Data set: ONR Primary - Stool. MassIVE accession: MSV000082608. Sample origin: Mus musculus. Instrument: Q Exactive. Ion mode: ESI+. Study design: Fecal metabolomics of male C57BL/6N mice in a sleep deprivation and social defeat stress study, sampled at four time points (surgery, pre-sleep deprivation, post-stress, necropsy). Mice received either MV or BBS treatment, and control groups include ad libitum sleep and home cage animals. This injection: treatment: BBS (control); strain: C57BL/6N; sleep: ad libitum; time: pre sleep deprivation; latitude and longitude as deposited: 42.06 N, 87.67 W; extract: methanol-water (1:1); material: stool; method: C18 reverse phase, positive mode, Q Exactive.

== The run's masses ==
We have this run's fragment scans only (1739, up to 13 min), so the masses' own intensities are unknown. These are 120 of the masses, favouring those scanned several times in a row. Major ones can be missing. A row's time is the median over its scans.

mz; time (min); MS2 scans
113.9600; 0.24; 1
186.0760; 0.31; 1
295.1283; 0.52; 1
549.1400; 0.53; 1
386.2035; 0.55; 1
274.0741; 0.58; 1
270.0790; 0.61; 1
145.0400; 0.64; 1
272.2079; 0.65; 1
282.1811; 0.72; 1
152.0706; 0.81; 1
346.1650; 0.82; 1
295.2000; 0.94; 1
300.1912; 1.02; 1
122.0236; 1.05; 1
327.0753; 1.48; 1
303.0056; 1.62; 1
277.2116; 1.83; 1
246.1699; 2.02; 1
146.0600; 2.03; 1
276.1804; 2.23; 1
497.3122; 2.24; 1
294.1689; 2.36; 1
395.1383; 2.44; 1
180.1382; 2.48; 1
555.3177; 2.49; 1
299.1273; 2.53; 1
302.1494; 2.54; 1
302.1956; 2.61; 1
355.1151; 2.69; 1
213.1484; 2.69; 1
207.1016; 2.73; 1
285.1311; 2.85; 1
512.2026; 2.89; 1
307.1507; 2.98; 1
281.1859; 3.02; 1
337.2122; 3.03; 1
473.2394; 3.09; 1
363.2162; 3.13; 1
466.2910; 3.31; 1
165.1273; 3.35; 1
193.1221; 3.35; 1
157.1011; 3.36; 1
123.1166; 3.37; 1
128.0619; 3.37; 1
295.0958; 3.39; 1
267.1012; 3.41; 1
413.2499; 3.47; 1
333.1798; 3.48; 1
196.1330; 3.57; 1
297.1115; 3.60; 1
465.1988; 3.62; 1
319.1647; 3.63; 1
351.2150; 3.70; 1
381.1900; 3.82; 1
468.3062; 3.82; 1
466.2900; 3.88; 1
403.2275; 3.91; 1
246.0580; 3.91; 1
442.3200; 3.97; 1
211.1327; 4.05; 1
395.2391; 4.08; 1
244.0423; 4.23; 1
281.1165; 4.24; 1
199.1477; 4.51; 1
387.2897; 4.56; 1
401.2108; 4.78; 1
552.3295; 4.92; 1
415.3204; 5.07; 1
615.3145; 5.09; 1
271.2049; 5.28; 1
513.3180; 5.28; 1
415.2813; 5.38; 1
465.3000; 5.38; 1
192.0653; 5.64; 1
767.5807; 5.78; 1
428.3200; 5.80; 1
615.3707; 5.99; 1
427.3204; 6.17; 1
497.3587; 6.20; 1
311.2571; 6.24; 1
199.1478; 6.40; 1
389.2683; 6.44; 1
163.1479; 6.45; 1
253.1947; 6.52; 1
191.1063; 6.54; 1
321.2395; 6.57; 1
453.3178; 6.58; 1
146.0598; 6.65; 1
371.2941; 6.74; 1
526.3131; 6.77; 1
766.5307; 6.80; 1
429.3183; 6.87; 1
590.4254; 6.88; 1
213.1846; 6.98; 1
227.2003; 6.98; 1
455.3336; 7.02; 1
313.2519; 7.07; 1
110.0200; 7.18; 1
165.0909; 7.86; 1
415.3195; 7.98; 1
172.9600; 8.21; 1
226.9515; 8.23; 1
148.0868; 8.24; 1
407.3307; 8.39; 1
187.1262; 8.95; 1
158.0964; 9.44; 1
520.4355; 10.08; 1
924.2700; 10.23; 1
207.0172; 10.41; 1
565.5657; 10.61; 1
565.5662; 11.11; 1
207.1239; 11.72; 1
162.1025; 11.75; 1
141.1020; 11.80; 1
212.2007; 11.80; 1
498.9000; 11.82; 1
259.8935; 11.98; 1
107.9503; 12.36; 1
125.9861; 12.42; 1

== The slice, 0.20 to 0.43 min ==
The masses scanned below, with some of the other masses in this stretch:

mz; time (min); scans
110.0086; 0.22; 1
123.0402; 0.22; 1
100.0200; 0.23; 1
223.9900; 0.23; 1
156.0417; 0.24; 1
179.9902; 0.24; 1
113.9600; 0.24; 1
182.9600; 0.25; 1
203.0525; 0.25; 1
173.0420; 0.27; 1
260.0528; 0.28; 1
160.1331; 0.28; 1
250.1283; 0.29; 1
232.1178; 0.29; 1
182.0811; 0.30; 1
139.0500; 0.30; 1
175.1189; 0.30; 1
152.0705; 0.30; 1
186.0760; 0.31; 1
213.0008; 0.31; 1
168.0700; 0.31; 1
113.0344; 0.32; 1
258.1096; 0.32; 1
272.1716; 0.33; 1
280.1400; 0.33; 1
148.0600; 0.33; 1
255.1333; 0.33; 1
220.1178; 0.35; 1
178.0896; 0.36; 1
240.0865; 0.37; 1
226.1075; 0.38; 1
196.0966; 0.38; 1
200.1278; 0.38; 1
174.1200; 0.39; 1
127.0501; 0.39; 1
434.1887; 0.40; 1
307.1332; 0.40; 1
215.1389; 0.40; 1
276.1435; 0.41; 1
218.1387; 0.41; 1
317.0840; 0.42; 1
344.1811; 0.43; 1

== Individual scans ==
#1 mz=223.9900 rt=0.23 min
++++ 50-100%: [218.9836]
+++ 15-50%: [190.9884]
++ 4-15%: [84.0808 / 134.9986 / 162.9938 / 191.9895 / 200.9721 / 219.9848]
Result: Reads as metal adduct ion. Estimated probability 0.58.

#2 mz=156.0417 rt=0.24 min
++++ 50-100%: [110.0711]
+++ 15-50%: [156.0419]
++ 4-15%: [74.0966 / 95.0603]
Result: Reads as inorganic or metal-containing ion. A better scan would help confirm this. Estimated probability 0.78.

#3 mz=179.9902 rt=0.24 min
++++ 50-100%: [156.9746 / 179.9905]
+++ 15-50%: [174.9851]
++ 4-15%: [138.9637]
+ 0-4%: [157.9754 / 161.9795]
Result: Reads as inorganic or metal-containing ion. Estimated probability 0.80.

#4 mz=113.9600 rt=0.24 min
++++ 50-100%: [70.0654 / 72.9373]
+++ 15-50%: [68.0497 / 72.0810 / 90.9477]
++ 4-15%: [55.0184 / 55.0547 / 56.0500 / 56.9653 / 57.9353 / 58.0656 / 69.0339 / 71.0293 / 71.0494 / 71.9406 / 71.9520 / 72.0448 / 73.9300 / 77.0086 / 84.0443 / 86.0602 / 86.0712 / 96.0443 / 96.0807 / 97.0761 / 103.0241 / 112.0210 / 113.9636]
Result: Reads as inorganic or metal-containing ion. A better scan would help confirm this. Estimated probability 0.78.

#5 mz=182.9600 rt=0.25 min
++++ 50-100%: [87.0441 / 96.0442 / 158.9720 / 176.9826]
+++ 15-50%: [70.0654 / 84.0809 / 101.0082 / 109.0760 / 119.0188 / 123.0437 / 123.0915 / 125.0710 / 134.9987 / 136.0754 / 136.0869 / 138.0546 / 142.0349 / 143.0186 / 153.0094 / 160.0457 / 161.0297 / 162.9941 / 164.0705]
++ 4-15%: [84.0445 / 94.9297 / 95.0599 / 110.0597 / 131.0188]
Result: Unknown.

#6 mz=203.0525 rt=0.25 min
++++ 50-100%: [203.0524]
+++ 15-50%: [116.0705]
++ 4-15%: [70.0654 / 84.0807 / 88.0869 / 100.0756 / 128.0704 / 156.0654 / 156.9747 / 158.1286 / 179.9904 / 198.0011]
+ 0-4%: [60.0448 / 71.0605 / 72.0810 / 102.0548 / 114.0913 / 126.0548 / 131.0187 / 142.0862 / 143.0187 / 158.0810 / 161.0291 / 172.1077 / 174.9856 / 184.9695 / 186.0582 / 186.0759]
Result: Fragments with one fitting formula: 126.0548 C6H8NO2+, 71.0605 C3H7N2+, 60.0448 C2H6NO+.

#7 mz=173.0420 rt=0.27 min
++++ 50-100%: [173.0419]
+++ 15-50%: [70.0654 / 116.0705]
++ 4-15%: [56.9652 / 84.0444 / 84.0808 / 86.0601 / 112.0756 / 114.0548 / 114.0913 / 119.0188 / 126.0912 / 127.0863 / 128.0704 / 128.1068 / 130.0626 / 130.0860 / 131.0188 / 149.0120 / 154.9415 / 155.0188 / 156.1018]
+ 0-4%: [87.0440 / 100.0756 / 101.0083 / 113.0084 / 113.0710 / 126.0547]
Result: Fragments with one fitting formula: 87.0440 C4H7O2+.

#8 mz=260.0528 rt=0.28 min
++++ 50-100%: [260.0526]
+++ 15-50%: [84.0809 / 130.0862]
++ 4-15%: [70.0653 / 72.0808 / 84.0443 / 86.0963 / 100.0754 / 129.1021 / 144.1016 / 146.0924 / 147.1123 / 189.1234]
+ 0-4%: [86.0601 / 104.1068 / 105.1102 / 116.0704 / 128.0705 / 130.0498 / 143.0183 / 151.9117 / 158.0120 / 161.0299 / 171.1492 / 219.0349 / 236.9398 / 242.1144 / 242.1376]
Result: Tentative composition C8H15KNO6+. This ion alone may not settle the call. Estimated probability 0.70.
Assigned peaks: 70.0653 C4H8N+; 72.0808 C4H10N+; 84.0443 C4H6NO+; 84.0809 C5H10N+; 86.0601 C4H8NO+; 86.0963 C5H12N+; 100.0754 C5H10NO+; 104.1068 C5H14NO+; 116.0704 C5H10NO2+; 128.0705 C6H10NO2+; 130.0498 C5H8NO3+; 130.0862 C6H12NO2+; 260.0526 C8H15KNO6+ precursor

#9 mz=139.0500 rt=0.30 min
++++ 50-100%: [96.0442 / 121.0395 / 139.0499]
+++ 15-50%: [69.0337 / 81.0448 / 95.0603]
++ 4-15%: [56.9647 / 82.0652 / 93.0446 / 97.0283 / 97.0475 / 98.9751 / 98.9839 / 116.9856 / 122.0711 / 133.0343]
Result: The ion is C6H7N2O2+. Estimated probability 1.00.
Assigned peaks: 69.0337 C4H5O+ loss of C2H2N2O; 81.0448 C4H5N2+ loss of C2H2O2; 93.0446 C5H5N2+ loss of CH2O2; 95.0603 C5H7N2+ loss of CO2; 96.0442 C5H6NO+ loss of HNCO; 97.0283 C5H5O2+ loss of CH2N2; 121.0395 C6H5N2O+ loss of H2O; 139.0499 C6H7N2O2+ precursor

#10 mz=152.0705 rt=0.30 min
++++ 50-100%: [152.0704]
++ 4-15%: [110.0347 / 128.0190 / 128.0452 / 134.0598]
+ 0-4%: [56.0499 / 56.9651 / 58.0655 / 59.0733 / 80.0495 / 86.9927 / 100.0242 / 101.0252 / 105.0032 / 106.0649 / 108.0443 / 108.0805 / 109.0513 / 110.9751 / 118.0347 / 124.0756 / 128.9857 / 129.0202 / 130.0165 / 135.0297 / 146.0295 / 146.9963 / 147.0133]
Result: Tentative composition C8H10NO2+. May be an in-source fragment.

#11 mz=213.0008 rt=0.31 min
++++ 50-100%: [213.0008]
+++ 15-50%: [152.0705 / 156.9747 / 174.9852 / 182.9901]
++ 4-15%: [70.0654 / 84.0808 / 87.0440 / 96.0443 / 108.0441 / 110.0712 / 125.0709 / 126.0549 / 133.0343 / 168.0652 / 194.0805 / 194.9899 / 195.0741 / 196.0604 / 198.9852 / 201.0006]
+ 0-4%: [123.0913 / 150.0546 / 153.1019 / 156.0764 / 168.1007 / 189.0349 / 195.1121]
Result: Precursor loses H2O to 194.9899, CH2O to 182.9901, HPO3 to 133.0343.

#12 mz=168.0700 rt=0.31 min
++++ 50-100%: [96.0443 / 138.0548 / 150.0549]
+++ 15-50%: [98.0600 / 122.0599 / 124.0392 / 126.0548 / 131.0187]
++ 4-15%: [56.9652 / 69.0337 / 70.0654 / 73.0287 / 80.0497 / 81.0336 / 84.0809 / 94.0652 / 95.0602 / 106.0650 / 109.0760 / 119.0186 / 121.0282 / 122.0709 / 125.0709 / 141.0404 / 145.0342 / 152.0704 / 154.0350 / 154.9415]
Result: Fragments with one fitting formula: 109.0760 C6H9N2+, 106.0650 C7H8N+, 95.0602 C5H7N2+, 94.0652 C6H8N+.

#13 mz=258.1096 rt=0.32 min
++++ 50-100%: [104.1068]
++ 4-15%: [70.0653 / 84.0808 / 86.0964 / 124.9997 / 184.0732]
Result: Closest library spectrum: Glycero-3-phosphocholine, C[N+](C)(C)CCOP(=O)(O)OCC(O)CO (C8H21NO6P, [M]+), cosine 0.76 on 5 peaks; too weak to name it. Formula candidates: C8H21NO6P+ 0.47; C10H21KNO4+ 0.15. Fragments with one fitting formula: 104.1068 C5H14NO+, 86.0964 C5H12N+, 84.0808 C5H10N+, 70.0653 C4H8N+.

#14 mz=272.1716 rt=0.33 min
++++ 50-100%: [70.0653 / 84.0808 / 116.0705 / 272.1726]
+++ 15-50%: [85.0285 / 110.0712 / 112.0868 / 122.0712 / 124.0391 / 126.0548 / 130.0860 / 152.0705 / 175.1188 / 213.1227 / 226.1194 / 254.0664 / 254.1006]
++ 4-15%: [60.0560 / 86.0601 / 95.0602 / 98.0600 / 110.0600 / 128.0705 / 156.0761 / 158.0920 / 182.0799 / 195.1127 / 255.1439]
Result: Likely formula C11H21N5O3 ([M+H]+, ion C11H22N5O3+). Estimated probability 0.98. Class: Carboxylic acids and derivatives.
Assigned peaks: 70.0653 C4H8N+; 84.0808 C5H10N+; 85.0285 C4H5O2+; 86.0601 C4H8NO+; 95.0602 C5H7N2+; 98.0600 C5H8NO+; 110.0600 C6H8NO+; 110.0712 C5H8N3+; 112.0868 C5H10N3+; 116.0705 C5H10NO2+; 122.0712 C6H8N3+; 124.0391 C6H6NO2+; 126.0548 C6H8NO2+; 128.0705 C6H10NO2+; 130.0860 C6H12NO2+; 152.0705 C8H10NO2+; 156.0761 C6H10N3O2+; 158.0920 C6H12N3O2+; 175.1188 C6H15N4O2+ loss of C5H7NO; 182.0799 C7H10N4O2+•; 195.1127 C10H15N2O2+ loss of CH7N3O; 213.1227 C10H17N2O3+ loss of CH5N3; 226.1194 C10H16N3O3+ loss of CH6N2; 255.1439 C11H19N4O3+ loss of NH3; 272.1726 C11H22N5O3+ precursor
Ranked candidates for C11H21N5O3 [M+H]+: NC(N)=NCCCC(N)C(=O)N1CCCC1C(=O)O 0.10; Prolylarginine, N=C(N)NCCCC(NC(=O)C1CCCN1)C(=O)O 0.04; something else 0.86

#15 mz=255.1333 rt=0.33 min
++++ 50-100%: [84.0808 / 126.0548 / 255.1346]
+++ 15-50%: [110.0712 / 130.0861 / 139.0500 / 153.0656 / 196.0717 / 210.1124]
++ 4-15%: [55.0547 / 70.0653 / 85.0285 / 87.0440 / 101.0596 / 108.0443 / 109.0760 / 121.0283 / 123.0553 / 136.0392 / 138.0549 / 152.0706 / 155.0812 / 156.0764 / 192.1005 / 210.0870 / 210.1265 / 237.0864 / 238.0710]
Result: Likely formula C12H18N2O4 ([M+H]+, ion C12H19N2O4+). Estimated probability 0.76.
Assigned peaks: 55.0547 C4H7+; 70.0653 C4H8N+; 84.0808 C5H10N+; 85.0285 C4H5O2+; 87.0440 C4H7O2+; 101.0596 C5H9O2+; 108.0443 C6H6NO+; 109.0760 C6H9N2+; 121.0283 C7H5O2+; 123.0553 C6H7N2O+; 126.0548 C6H8NO2+; 130.0861 C6H12NO2+; 136.0392 C7H6NO2+; 138.0549 C7H8NO2+; 139.0500 C6H7N2O2+; 152.0706 C8H10NO2+; 153.0656 C7H9N2O2+; 155.0812 C7H11N2O2+; 210.1124 C11H16NO3+ loss of CH3NO; 255.1346 C12H19N2O4+ precursor
Ranked candidates for C12H18N2O4 [M+H]+: Pyridosine, Cc1cc(=O)c(O)cn1CCCCC(N)C(=O)O 0.17; Furosine, NC(CCCCNCC(=O)c1ccco1)C(=O)O 0.06; something else 0.77

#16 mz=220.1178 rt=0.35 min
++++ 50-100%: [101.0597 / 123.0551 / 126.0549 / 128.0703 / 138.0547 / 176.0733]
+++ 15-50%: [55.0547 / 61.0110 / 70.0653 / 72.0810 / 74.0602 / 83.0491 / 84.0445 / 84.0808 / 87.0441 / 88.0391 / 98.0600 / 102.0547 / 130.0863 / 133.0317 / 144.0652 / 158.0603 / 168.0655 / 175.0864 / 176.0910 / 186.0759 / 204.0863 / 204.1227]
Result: Tentative composition C10H14N5O+. A better scan would help confirm this.

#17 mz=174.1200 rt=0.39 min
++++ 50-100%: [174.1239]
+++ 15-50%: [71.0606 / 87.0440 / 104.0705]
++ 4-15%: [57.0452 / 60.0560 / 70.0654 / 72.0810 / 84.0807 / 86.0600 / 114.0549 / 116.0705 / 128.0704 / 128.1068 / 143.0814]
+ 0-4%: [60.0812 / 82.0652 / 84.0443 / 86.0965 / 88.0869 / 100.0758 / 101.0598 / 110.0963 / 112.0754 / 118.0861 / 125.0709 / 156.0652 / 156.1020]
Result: Fragments with one fitting formula: 60.0812 C3H10N+.

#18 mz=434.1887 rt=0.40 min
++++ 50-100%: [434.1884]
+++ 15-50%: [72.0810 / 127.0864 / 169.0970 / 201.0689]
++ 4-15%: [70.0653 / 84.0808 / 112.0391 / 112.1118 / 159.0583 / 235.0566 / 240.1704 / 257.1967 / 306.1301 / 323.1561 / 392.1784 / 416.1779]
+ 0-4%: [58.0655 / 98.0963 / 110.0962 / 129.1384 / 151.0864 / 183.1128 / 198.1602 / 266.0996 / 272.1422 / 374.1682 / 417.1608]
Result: Likely formula C17H31N5O4S2 ([M+H]+, ion C17H32N5O4S2+). Estimated probability 0.87. Class: Carboxylic acids and derivatives.
Assigned peaks: 58.0655 C3H8N+; 70.0653 C4H8N+; 72.0810 C4H10N+; 84.0808 C5H10N+; 98.0963 C6H12N+; 110.0962 C7H12N+; 112.0391 C5H6NO2+; 112.1118 C7H14N+; 127.0864 C6H11N2O+; 129.1384 C7H17N2+; 151.0864 C8H11N2O+; 159.0583 C6H11N2OS+; 169.0970 C8H13N2O2+; 183.1128 C9H15N2O2+; 198.1602 C10H20N3O+; 240.1704 C12H22N3O2+; 257.1967 C12H25N4O2+; 266.0996 C9H20N3O2S2+; 272.1422 C12H22N3O2S+; 306.1301 C12H24N3O2S2+; 323.1561 C12H27N4O2S2+; 374.1682 C15H28N5O2S2+ loss of C2H4O2; 392.1784 C15H30N5O3S2+ loss of C2H2O; 416.1779 C17H30N5O3S2+ loss of H2O; 417.1608 C17H29N4O4S2+ loss of NH3; 434.1884 C17H32N5O4S2+ precursor

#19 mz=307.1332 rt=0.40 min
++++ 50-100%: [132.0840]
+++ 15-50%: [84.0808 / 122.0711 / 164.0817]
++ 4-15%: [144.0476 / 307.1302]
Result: Tentative composition C12H23N2O5S+. Estimated probability 0.50.
Assigned peaks: 84.0808 C5H10N+; 132.0840 C6H14NS+; 144.0476 C6H10NOS+; 307.1302 C12H23N2O5S+ precursor

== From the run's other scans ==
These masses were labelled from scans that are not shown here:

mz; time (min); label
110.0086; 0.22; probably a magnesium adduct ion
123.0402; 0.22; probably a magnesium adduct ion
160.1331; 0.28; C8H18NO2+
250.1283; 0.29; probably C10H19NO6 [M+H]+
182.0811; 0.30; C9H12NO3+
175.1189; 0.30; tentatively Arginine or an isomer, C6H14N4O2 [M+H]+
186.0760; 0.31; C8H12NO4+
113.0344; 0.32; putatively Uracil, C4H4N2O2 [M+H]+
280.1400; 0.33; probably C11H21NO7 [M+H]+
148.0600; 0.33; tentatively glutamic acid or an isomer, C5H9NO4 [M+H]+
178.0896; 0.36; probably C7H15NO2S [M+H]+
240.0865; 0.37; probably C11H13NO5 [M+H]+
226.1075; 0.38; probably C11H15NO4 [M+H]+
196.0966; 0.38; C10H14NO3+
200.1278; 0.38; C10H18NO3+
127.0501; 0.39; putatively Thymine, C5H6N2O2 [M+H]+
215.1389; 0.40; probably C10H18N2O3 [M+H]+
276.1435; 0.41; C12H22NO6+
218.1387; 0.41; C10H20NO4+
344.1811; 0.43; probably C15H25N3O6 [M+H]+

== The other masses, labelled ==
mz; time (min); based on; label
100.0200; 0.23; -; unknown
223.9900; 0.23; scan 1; probably a metal adduct ion
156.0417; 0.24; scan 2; probably an inorganic or metal-containing ion
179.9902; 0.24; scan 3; probably an inorganic or metal-containing ion
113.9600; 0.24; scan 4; probably an inorganic or metal-containing ion
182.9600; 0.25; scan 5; unknown
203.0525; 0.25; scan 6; unknown
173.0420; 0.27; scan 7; unknown
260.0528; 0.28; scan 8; tentatively C8H15KNO6+
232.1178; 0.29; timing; probably [M+H-H2O]+ of the molecule that gives 250.1283 (C10H19NO6)
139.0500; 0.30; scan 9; C6H7N2O2+
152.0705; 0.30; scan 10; tentatively C8H10NO2+
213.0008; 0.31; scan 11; unknown
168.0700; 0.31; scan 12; unknown
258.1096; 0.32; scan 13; unknown
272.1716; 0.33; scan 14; probably C11H21N5O3 [M+H]+
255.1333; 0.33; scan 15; probably C12H18N2O4 [M+H]+
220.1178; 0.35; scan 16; tentatively C10H14N5O+
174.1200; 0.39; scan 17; unknown
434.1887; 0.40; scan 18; probably C17H31N5O4S2 [M+H]+
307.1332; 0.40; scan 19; tentatively C12H23N2O5S+
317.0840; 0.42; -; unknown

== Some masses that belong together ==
- At 0.29 min, 2 masses probably come from one molecule, C10H19NO6: 250.1283 [M+H]+ and 232.1178 [M+H-H2O]+.